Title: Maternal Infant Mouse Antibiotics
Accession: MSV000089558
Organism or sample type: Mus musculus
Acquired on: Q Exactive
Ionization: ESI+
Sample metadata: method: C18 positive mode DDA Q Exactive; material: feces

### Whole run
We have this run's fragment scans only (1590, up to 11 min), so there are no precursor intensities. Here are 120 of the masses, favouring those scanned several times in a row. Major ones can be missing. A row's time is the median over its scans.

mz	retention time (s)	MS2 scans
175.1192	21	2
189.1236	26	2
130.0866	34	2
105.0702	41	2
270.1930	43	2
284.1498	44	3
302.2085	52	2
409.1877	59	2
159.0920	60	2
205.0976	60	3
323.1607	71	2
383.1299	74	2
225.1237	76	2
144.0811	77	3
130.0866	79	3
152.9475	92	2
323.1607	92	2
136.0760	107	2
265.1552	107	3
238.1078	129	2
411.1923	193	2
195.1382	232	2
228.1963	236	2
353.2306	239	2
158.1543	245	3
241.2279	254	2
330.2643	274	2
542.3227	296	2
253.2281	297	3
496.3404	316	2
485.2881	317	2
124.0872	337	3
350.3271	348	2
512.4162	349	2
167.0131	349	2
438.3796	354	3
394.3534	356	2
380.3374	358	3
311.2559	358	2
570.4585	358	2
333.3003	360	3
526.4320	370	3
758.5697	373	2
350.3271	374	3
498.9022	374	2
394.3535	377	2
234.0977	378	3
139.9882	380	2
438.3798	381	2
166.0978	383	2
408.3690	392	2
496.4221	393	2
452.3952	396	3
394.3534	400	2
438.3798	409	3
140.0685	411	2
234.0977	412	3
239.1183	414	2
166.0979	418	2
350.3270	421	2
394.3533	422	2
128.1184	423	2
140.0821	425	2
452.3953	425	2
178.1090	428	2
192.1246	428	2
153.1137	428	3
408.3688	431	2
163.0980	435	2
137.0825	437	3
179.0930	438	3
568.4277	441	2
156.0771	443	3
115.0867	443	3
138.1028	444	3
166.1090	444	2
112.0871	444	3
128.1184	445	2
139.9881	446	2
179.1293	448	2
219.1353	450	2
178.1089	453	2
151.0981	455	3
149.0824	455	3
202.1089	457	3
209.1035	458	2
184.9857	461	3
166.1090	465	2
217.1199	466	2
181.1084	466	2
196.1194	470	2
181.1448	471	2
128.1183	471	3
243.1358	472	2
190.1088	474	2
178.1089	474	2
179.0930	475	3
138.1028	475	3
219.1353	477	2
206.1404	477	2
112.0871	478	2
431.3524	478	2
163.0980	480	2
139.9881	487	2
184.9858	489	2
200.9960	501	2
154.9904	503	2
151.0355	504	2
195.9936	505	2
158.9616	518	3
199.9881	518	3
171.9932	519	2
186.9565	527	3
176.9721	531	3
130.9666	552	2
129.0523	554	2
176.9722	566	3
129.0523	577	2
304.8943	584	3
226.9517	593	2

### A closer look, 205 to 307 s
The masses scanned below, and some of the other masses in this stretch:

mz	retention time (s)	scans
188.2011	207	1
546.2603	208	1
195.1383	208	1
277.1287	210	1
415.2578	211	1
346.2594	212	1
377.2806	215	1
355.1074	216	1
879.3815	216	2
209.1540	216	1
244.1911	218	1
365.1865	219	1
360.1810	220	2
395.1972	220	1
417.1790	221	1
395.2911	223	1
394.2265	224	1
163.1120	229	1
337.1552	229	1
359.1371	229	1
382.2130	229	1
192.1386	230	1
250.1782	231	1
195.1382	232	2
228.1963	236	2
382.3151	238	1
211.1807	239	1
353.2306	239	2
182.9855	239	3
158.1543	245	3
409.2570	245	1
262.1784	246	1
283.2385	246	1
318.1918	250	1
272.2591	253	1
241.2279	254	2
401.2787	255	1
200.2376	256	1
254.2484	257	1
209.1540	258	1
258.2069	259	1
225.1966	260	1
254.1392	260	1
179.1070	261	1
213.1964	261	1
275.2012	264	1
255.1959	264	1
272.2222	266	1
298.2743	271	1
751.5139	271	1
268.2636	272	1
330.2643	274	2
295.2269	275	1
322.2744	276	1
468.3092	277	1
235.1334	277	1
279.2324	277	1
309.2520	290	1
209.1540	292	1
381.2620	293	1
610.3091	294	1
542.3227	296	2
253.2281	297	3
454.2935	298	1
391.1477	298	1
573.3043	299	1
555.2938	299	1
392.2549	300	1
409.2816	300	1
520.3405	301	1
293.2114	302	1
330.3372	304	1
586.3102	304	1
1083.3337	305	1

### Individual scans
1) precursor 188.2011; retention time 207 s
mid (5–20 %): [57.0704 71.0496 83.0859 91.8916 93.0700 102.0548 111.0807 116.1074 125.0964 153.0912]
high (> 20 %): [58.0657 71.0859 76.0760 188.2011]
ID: Ion C11H26NO+, likely [M+H]+ of C11H25NO; structure open. Confidence 0.96. Class: Organonitrogen compounds.
Peak formulas, by exact mass: 188.2011 C11H26NO+ (precursor); 116.1074 C6H14NO+ loss of C5H12; 83.0859 C6H11+; 76.0760 C3H10NO+; 71.0859 C5H11+; 71.0496 C4H7O+; 58.0657 C3H8N+; 57.0704 C4H9+

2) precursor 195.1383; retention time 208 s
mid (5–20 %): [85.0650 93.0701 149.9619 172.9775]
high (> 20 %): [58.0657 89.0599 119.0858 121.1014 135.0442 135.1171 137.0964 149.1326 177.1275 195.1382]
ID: Ion formula C12H19O2+; adduct and structure open. Confidence 1.00.
Peak formulas, by exact mass: 195.1382 C12H19O2+ (precursor); 177.1275 C12H17O+ loss of H2O; 149.1326 C11H17+ loss of CH2O2; 137.0964 C9H13O+ loss of C3H6O; 135.1171 C10H15+ loss of C2H4O2; 121.1014 C9H13+ loss of C3H6O2; 119.0858 C9H11+ loss of C3H8O2; 93.0701 C7H9+; 85.0650 C5H9O+

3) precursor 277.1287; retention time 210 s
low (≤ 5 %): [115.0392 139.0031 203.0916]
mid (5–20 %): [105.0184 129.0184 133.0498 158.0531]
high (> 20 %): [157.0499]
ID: Triethyl citrate, C12H20O7, [M+H]+, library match (level 2). SMILES CCOC(=O)CC(O)(CC(=O)OCC)C(=O)OCC. Belongs to Organic acids and derivatives > Carboxylic acids and derivatives.
Peak formulas, by exact mass: 203.0916 C9H15O5+ loss of C3H6O2; 157.0499 C7H9O4+; 133.0498 C5H9O4+; 129.0184 C5H5O4+; 115.0392 C5H7O3+; 105.0184 C3H5O4+

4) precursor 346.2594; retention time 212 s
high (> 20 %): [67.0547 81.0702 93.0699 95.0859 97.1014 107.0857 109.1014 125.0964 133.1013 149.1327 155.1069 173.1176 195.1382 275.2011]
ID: Ion C18H36NO5+, likely [M+NH4]+ of C18H32O5; structure open. Confidence 0.97. Class: Fatty Acyls.
Peak formulas, by exact mass: 275.2011 C18H27O2+; 173.1176 C9H17O3+; 155.1069 C9H15O2+; 149.1327 C11H17+; 133.1013 C10H13+; 125.0964 C8H13O+; 109.1014 C8H13+; 107.0857 C8H11+; 97.1014 C7H13+; 95.0859 C7H11+; 93.0699 C7H9+; 81.0702 C6H9+; 67.0547 C5H7+

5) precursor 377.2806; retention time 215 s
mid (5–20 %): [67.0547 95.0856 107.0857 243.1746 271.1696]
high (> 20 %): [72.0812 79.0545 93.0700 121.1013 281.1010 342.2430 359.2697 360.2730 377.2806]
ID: Ion C22H37N2O3+, likely [M+H]+ of C22H36N2O3; structure open. Confidence 0.93.
Peak formulas, by exact mass: 377.2806 C22H37N2O3+ (precursor); 359.2697 C22H35N2O2+ loss of H2O; 342.2430 C22H32NO2+ loss of H2O + NH3; 243.1746 C17H23O+; 121.1013 C9H13+; 107.0857 C8H11+; 95.0856 C7H11+; 93.0700 C7H9+; 79.0545 C6H7+; 72.0812 C4H10N+; 67.0547 C5H7+

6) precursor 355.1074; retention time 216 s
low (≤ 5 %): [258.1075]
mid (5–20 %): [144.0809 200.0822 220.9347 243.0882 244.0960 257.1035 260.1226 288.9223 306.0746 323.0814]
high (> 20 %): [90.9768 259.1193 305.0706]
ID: Ion C14H19N4O5S+, likely [M+H]+ of C14H18N4O5S; structure open. Confidence 0.94.
Peak formulas, by exact mass: 323.0814 C13H15N4O4S+ loss of CH4O; 305.0706 C13H13N4O3S+; 259.1193 C13H15N4O2+ loss of CH4O3S; 257.1035 C13H13N4O2+; 244.0960 C12H12N4O2+•; 243.0882 C12H11N4O2+; 200.0822 C11H10N3O+; 144.0809 C10H10N+

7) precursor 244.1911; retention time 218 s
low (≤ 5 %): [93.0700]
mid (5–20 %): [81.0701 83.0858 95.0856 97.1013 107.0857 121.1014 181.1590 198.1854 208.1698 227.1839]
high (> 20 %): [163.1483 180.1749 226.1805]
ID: Ion C13H26NO3+, likely [M+H]+ of C13H25NO3; structure open. Confidence 0.98.
Peak formulas, by exact mass: 226.1805 C13H24NO2+ loss of H2O; 208.1698 C13H22NO+ loss of 2 H2O; 198.1854 C12H24NO+ loss of CH2O2; 181.1590 C12H21O+ loss of CH5NO2; 180.1749 C12H22N+ loss of CH2O2 + H2O; 163.1483 C12H19+; 121.1014 C9H13+; 107.0857 C8H11+; 97.1013 C7H13+; 95.0856 C7H11+; 93.0700 C7H9+; 83.0858 C6H11+; 81.0701 C6H9+
Possible structures for C13H25NO3 [M+H]+ (probability): 21% 13-amino-13-oxotridecanoic acid, NC(=O)CCCCCCCCCCCC(=O)O (in silico); 79% something else

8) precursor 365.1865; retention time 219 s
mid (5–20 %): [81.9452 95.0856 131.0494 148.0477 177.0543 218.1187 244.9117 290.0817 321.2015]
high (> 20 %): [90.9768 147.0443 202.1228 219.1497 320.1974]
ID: Ion C22H25N2O3+, likely [M+H]+ of C22H24N2O3; structure open. Confidence 0.94.
Peak formulas, by exact mass: 219.1497 C13H19N2O+; 218.1187 C13H16NO2+; 202.1228 C13H16NO+; 177.0543 C10H9O3+; 147.0443 C9H7O2+; 131.0494 C9H7O+; 95.0856 C7H11+
Possible structures for C22H24N2O3 [M+H]+ (probability): 20% O=C(C=Cc1ccccc1)NCCCCNC(=O)C=Cc1ccc(O)cc1 (in silico); 80% something else

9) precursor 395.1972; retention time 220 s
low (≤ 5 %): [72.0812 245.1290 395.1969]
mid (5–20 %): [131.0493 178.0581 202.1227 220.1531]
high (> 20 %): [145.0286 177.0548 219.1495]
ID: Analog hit: Diferuloyl putrescine | COc1cc(C=CC(=O)NCCCCNC(=O)C=Cc2ccc(O)c(OC)c2)ccc1O | [M+H]+ | delta -46.0055 | -CH2O2. That gives C23H26N2O4 ([M+H]+). Treat the relationship as a lead only.
Peak formulas, by exact mass: 395.1969 C23H27N2O4+ (precursor); 245.1290 C14H17N2O2+; 219.1495 C13H19N2O+; 202.1227 C13H16NO+; 177.0548 C10H9O3+; 145.0286 C9H5O2+; 131.0493 C9H7O+

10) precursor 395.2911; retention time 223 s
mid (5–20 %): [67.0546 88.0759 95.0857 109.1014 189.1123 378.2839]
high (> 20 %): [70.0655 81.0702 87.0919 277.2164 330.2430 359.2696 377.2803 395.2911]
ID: Ion C22H39N2O4+, likely [M+H]+ of C22H38N2O4; structure open. Confidence 0.80.
Peak formulas, by exact mass: 395.2911 C22H39N2O4+ (precursor); 377.2803 C22H37N2O3+ loss of H2O; 359.2696 C22H35N2O2+ loss of 2 H2O; 330.2430 C21H32NO2+; 277.2164 C18H29O2+; 189.1123 C9H17O4+; 109.1014 C8H13+; 95.0857 C7H11+; 88.0759 C4H10NO+; 87.0919 C4H11N2+; 81.0702 C6H9+; 70.0655 C4H8N+; 67.0546 C5H7+

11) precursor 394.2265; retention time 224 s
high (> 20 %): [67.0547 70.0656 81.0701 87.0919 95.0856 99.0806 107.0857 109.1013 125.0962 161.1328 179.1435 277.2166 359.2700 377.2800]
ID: Ion formula C18H36NO6S+; adduct and structure open. This scan alone may not settle the call. Confidence 0.95.
Peak formulas, by exact mass: 179.1435 C12H19O+; 161.1328 C12H17+; 125.0962 C8H13O+; 109.1013 C8H13+; 107.0857 C8H11+; 99.0806 C6H11O+; 95.0856 C7H11+; 81.0701 C6H9+; 67.0547 C5H7+

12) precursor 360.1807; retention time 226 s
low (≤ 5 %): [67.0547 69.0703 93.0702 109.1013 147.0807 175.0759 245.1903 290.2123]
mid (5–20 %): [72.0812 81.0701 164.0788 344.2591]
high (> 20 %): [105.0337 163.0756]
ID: [M+NH4]+ of C20H22O5; best candidate, uncertain: Di(propylene glycol) dibenzoate, CC(COCC(C)OC(=O)c1ccccc1)OC(=O)c1ccccc1. Confidence 0.59. Class: Benzene and substituted derivatives.
Peak formulas, by exact mass: 163.0756 C10H11O2+; 105.0337 C7H5O+; 81.0701 C6H9+; 67.0547 C5H7+
Possible structures for C20H22O5 [M+NH4]+ (probability): 59% Di(propylene glycol) dibenzoate, CC(COCC(C)OC(=O)c1ccccc1)OC(=O)c1ccccc1; 14% 2-(2-benzoyloxypropoxy)propyl benzoate, CC(COC(=O)c1ccccc1)OCC(C)OC(=O)c1ccccc1; 6% 2-(1-benzoyloxypropan-2-yloxy)propyl benzoate, CC(COC(=O)c1ccccc1)OC(C)COC(=O)c1ccccc1; 4% 3-(3-benzoyloxypropoxy)propyl benzoate, O=C(OCCCOCCCOC(=O)c1ccccc1)c1ccccc1; 17% something else

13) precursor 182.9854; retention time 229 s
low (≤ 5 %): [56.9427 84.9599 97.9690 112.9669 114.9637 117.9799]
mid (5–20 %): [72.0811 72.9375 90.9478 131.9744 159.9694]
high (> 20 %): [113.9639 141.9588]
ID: Reads as inorganic or metal-containing ion. Confidence 0.80.

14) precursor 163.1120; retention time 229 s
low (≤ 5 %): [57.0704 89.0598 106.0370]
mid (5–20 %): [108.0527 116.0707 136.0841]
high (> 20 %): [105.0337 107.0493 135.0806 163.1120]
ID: Ion formula C11H15O+; adduct and structure open. Confidence 1.00.
Peak formulas, by exact mass: 163.1120 C11H15O+ (precursor); 135.0806 C9H11O+ loss of C2H4; 107.0493 C7H7O+ loss of C4H8; 105.0337 C7H5O+ loss of C4H10
Possible structures for C11H16O2 [M+H-H2O]+ (probability): 18% 1-(4-ethoxyphenyl)propan-1-ol, CCOc1ccc(C(O)CC)cc1; 82% something else

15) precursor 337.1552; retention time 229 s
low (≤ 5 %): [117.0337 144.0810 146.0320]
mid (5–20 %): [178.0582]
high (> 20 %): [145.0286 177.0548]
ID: Likely COc1cc(C=CC(=O)NCCc2c[nH]c3ccccc23)ccc1O (C20H20N2O3, [M+H]+). Confidence 0.76.
Peak formulas, by exact mass: 177.0548 C10H9O3+ feruloyl acylium; 145.0286 C9H5O2+; 144.0810 C10H10N+ from *CCc1c[nH]c2ccccc12
Possible structures for C20H20N2O3 [M+H]+ (probability): 76% COc1cc(C=CC(=O)NCCc2c[nH]c3ccccc23)ccc1O; 24% something else

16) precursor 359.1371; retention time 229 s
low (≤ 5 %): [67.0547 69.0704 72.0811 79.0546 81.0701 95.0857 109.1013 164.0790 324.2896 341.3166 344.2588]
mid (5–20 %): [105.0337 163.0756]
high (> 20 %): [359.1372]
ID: Elutes with scan 15, and the two masses fit one molecule, C20H20N2O3, as [M+H]+ there and [M+Na]+ here. Likely COc1cc(C=CC(=O)NCCc2c[nH]c3ccccc23)ccc1O (C20H20N2O3, [M+Na]+). Another ion of the same compound would help confirm this. Confidence 0.71.
Peak formulas, by exact mass: 359.1372 C20H20N2NaO3+ (precursor); 163.0756 C10H11O2+; 109.1013 C8H13+; 105.0337 C7H5O+; 95.0857 C7H11+; 72.0811 C4H10N+; 69.0704 C5H9+; 67.0547 C5H7+

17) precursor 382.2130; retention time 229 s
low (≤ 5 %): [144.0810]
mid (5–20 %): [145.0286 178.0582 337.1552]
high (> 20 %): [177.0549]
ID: Ion C22H28N3O3+, likely [M+NH4]+ of C22H24N2O3; structure open. Confidence 0.72.
Peak formulas, by exact mass: 337.1552 C20H21N2O3+ loss of C2H7N; 177.0549 C10H9O3+; 145.0286 C9H5O2+
Possible structures for C22H24N2O3 [M+NH4]+ (probability): 7% COc1cc(C=CC(=O)NCCCCc2c[nH]c3ccccc23)ccc1O (in silico); 5% CCOc1ccc(C=CC(=O)NCCc2c[nH]c3ccccc23)cc1OC; 88% something else

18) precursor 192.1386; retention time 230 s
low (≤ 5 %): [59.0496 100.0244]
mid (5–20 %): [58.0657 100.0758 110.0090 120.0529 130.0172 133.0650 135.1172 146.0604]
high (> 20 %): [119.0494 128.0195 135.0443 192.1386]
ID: Likely DEET, CCN(CC)C(=O)c1cccc(C)c1 (C12H17NO, [M+H]+). Confidence 0.88. Class: Benzene and substituted derivatives.
Peak formulas, by exact mass: 192.1386 C12H18NO+ (precursor); 135.1172 C10H15+ loss of C2H3NO; 133.0650 C9H9O+ loss of C3H9N; 119.0494 C8H7O+ from *C(=O)c1cccc(C)c1; 100.0758 C5H10NO+ from *C(=O)N(CC)CC; 59.0496 C3H7O+; 58.0657 C3H8N+
Possible structures for C12H17NO [M+H]+ (probability): 88% DEET, CCN(CC)C(=O)c1cccc(C)c1; 4% N,N-diethyl-4-methylbenzamide, CCN(CC)C(=O)c1ccc(C)cc1; 8% something else

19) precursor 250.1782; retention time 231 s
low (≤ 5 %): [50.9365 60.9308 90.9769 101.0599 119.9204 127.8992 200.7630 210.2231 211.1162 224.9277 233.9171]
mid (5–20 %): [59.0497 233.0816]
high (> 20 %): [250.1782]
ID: Ion formula C13H25NNaO2+; adduct and structure open. Another ion of the same compound would help confirm this.

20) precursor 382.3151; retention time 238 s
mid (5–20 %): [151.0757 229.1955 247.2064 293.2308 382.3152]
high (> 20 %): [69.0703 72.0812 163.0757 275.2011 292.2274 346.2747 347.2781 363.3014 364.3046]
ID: Ion C22H41N2O3+, likely [M+H]+ of C22H40N2O3; structure open. The selected precursor is its M+1 isotope peak. Confidence 0.88.

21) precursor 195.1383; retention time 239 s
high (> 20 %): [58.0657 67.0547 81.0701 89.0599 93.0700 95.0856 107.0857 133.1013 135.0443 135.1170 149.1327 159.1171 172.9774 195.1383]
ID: Ion formula C12H19O2+; adduct and structure open. Confidence 1.00.
Peak formulas, by exact mass: 195.1383 C12H19O2+ (precursor); 159.1171 C12H15+ loss of 2 H2O; 149.1327 C11H17+ loss of CH2O2; 135.1170 C10H15+ loss of C2H4O2; 133.1013 C10H13+ loss of C2H6O2; 107.0857 C8H11+ loss of C4H8O2; 95.0856 C7H11+; 93.0700 C7H9+; 81.0701 C6H9+; 67.0547 C5H7+

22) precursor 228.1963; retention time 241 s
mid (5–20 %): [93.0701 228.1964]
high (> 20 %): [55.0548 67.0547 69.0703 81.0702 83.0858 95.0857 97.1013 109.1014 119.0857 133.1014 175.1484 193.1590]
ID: Ion formula C13H26NO2+; adduct and structure open. Confidence 1.00.
Peak formulas, by exact mass: 228.1964 C13H26NO2+ (precursor); 193.1590 C13H21O+ loss of H2O + NH3; 175.1484 C13H19+ loss of 2 H2O + NH3; 133.1014 C10H13+; 119.0857 C9H11+; 109.1014 C8H13+; 97.1013 C7H13+; 95.0857 C7H11+; 93.0701 C7H9+; 83.0858 C6H11+; 81.0702 C6H9+; 69.0703 C5H9+; 67.0547 C5H7+; 55.0548 C4H7+

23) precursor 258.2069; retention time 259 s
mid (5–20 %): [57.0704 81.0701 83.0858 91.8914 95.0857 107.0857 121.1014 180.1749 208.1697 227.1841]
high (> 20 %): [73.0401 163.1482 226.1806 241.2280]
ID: Ion C14H28NO3+, likely [M+H]+ of C14H27NO3; structure open. Confidence 0.91.
Peak formulas, by exact mass: 226.1806 C13H24NO2+ loss of CH4O; 208.1697 C13H22NO+; 180.1749 C12H22N+ loss of C2H6O3; 163.1482 C12H19+; 121.1014 C9H13+; 107.0857 C8H11+; 95.0857 C7H11+; 83.0858 C6H11+; 81.0701 C6H9+; 57.0704 C4H9+

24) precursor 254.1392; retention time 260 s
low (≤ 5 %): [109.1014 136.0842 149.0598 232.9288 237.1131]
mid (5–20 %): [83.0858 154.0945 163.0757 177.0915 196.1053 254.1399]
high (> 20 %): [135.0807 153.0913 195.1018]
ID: Ion C13H20NO4+, likely [M+NH4]+ of C13H16O4; structure open. Confidence 0.98. Class: Phenol esters.
Peak formulas, by exact mass: 254.1399 C13H20NO4+ (precursor); 237.1131 C13H17O4+ loss of NH3; 195.1018 C11H15O3+ loss of C2H5NO; 177.0915 C11H13O2+ loss of C2H7NO2; 163.0757 C10H11O2+ loss of C3H9NO2; 153.0913 C9H13O2+; 149.0598 C9H9O2+; 135.0807 C9H11O+; 109.1014 C8H13+; 83.0858 C6H11+

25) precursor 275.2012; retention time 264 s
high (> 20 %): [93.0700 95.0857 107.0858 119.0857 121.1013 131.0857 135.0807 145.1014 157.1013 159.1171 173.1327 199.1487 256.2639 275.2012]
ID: Ion formula C18H27O2+; adduct and structure open. Confidence 1.00. Class: Prenol lipids.
Peak formulas, by exact mass: 275.2012 C18H27O2+ (precursor); 199.1487 C15H19+ loss of C3H8O2; 173.1327 C13H17+; 159.1171 C12H15+; 157.1013 C12H13+; 145.1014 C11H13+; 135.0807 C9H11O+; 131.0857 C10H11+; 121.1013 C9H13+; 119.0857 C9H11+; 107.0858 C8H11+; 95.0857 C7H11+; 93.0700 C7H9+

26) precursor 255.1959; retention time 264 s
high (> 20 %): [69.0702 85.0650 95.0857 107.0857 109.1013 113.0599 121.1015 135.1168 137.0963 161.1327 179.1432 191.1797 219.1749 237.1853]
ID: Ion formula C15H27O3+; adduct and structure open. Confidence 1.00.
Peak formulas, by exact mass: 237.1853 C15H25O2+ loss of H2O; 219.1749 C15H23O+ loss of 2 H2O; 191.1797 C14H23+ loss of CH2O2 + H2O; 179.1432 C12H19O+ loss of C3H8O2; 161.1327 C12H17+; 137.0963 C9H13O+; 135.1168 C10H15+; 121.1015 C9H13+; 113.0599 C6H9O2+; 109.1013 C8H13+; 107.0857 C8H11+; 95.0857 C7H11+; 85.0650 C5H9O+; 69.0702 C5H9+

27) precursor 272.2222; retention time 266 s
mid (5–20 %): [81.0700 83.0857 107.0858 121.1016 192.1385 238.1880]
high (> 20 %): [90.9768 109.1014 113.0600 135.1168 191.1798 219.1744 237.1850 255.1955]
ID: Ion C15H30NO3+, likely [M+NH4]+ of C15H26O3; structure open. Confidence 0.93.
Peak formulas, by exact mass: 255.1955 C15H27O3+ loss of NH3; 237.1850 C15H25O2+ loss of H2O + NH3; 219.1744 C15H23O+ loss of 2 H2O + NH3; 192.1385 C12H18NO+; 191.1798 C14H23+; 135.1168 C10H15+; 121.1016 C9H13+; 113.0600 C6H9O2+; 109.1014 C8H13+; 107.0858 C8H11+; 83.0857 C6H11+; 81.0700 C6H9+

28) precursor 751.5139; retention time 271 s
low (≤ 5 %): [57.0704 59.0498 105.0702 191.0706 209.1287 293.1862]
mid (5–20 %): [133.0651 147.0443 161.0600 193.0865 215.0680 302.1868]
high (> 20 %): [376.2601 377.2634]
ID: [2M+H]+ of C21H33N3O3; best candidate, uncertain: CC(C)(C)C(=O)Nc1cc(NC(=O)C(C)(C)C)cc(NC(=O)C(C)(C)C)c1. Another ion of the same compound would help confirm this. Confidence 0.58.
Peak formulas, by exact mass: 376.2601 C21H34N3O3+; 302.1868 C17H24N3O2+; 293.1862 C16H25N2O3+; 215.0680 C9H7N6O+; 209.1287 C11H17N2O2+; 193.0865 C11H13O3+; 161.0600 C10H9O2+; 147.0443 C9H7O2+; 133.0651 C9H9O+; 105.0702 C8H9+

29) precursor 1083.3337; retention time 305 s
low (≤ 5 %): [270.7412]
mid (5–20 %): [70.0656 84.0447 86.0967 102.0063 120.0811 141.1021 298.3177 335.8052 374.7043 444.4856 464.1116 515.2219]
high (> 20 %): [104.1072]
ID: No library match. No formula scored well. By mass alone: 141.1021 C7H13N2O+, 120.0811 C8H10N+, 104.1072 C5H14NO+, 86.0967 C5H12N+, 84.0447 C4H6NO+, 70.0656 C4H8N+. Often a marker: 104.1072 (choline), 86.0967 (leucine or isoleucine immonium), 70.0656 (proline immonium); isomers are possible.

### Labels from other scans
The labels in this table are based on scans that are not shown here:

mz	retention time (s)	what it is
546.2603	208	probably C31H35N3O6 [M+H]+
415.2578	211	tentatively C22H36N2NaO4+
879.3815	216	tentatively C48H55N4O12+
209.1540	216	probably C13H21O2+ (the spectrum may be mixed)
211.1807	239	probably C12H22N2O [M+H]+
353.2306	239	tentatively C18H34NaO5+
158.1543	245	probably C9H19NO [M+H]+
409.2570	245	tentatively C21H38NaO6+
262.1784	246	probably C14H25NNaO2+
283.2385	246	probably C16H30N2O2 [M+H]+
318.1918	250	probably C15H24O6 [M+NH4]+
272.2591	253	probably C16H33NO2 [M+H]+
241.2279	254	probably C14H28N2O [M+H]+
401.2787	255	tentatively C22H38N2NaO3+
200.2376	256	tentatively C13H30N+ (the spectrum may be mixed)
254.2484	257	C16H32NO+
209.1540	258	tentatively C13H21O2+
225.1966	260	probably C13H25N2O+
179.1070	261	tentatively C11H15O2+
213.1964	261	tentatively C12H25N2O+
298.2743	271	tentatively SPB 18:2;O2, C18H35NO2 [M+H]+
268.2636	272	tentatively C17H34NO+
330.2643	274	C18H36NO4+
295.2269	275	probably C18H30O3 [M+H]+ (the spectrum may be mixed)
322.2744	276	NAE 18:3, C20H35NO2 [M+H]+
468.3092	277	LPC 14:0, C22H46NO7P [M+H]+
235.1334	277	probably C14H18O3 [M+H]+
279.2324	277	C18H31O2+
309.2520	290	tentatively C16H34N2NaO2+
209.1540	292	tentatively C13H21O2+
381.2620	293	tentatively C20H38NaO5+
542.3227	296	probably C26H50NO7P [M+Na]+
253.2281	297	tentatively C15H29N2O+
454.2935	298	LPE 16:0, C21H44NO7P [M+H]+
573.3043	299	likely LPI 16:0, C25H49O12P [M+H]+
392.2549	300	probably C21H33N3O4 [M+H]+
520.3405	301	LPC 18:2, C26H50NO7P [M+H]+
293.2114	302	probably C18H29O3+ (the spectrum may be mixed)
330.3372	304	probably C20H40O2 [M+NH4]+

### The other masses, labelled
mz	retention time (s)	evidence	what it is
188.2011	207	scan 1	probably C11H25NO [M+H]+
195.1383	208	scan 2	C12H19O2+
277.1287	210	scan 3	putatively Triethyl citrate, C12H20O7 [M+H]+, usually a lab contaminant
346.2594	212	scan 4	probably C18H32O5 [M+NH4]+
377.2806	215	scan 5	probably C22H36N2O3 [M+H]+
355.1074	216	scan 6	probably C14H18N4O5S [M+H]+
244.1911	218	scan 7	probably C13H25NO3 [M+H]+
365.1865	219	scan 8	probably C22H24N2O3 [M+H]+
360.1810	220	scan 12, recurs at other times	tentatively Di(propylene glycol) dibenzoate, C20H22O5 [M+NH4]+, usually a lab contaminant (perhaps background, or a peak's tail)
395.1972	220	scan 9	probably C23H26N2O4 [M+H]+
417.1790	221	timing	probably [M+Na]+ of the molecule that gives 395.1972 (C23H26N2O4)
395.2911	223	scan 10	probably C22H38N2O4 [M+H]+
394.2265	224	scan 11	probably C18H36NO6S+
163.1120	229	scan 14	C11H15O+
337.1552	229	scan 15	likely COc1cc(C=CC(=O)NCCc2c[nH]c3ccccc23)ccc1O, C20H20N2O3 [M+H]+
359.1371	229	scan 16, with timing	probably [M+Na]+ of the molecule that gives 337.1552 (likely COc1cc(C=CC(=O)NCCc2c[nH]c3ccccc23)ccc1O)
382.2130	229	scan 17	probably C22H24N2O3 [M+NH4]+
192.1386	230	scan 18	likely DEET, C12H17NO [M+H]+
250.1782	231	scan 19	probably C13H25NNaO2+
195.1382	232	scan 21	C12H19O2+
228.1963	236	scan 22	C13H26NO2+
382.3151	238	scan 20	perhaps an isotope peak of C22H41N2O3+
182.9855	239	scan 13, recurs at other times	probably an inorganic or metal-containing ion (perhaps background, or a peak's tail)
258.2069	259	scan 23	probably C14H27NO3 [M+H]+
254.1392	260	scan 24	probably C13H16O4 [M+NH4]+
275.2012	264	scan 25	C18H27O2+
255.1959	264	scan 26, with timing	probably [M+H]+ of the molecule that gives 272.2222 (C15H26O3)
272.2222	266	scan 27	probably C15H26O3 [M+NH4]+
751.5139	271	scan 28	tentatively CC(C)(C)C(=O)Nc1cc(NC(=O)C(C)(C)C)cc(NC(=O)C(C)(C)C)c1, C21H33N3O3 [2M+H]+, usually a lab contaminant
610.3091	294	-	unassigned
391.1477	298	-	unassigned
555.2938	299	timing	probably [M+H-H2O]+ of the molecule that gives 573.3043 (likely LPI 16:0)
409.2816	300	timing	probably [M+NH4]+ of the molecule that gives 392.2549 (C21H33N3O4)
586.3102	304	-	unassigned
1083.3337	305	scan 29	unassigned

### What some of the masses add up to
- At 220 s, 2 masses probably come from one molecule, C23H26N2O4: 395.1972 [M+H]+ and 417.1790 [M+Na]+.
- At 229 s, 2 masses probably come from one molecule, likely COc1cc(C=CC(=O)NCCc2c[nH]c3ccccc23)ccc1O (C20H20N2O3): 337.1552 [M+H]+ and 359.1371 [M+Na]+.
- At 266 s, 2 masses probably come from one molecule, C15H26O3: 272.2222 [M+NH4]+ and 255.1959 [M+H]+.
- At 299 s, 2 masses probably come from one molecule, likely LPI 16:0 (C25H49O12P): 573.3043 [M+H]+ and 555.2938 [M+H-H2O]+.
- At 300 s, 2 masses probably come from one molecule, C21H33N3O4: 392.2549 [M+H]+ and 409.2816 [M+NH4]+.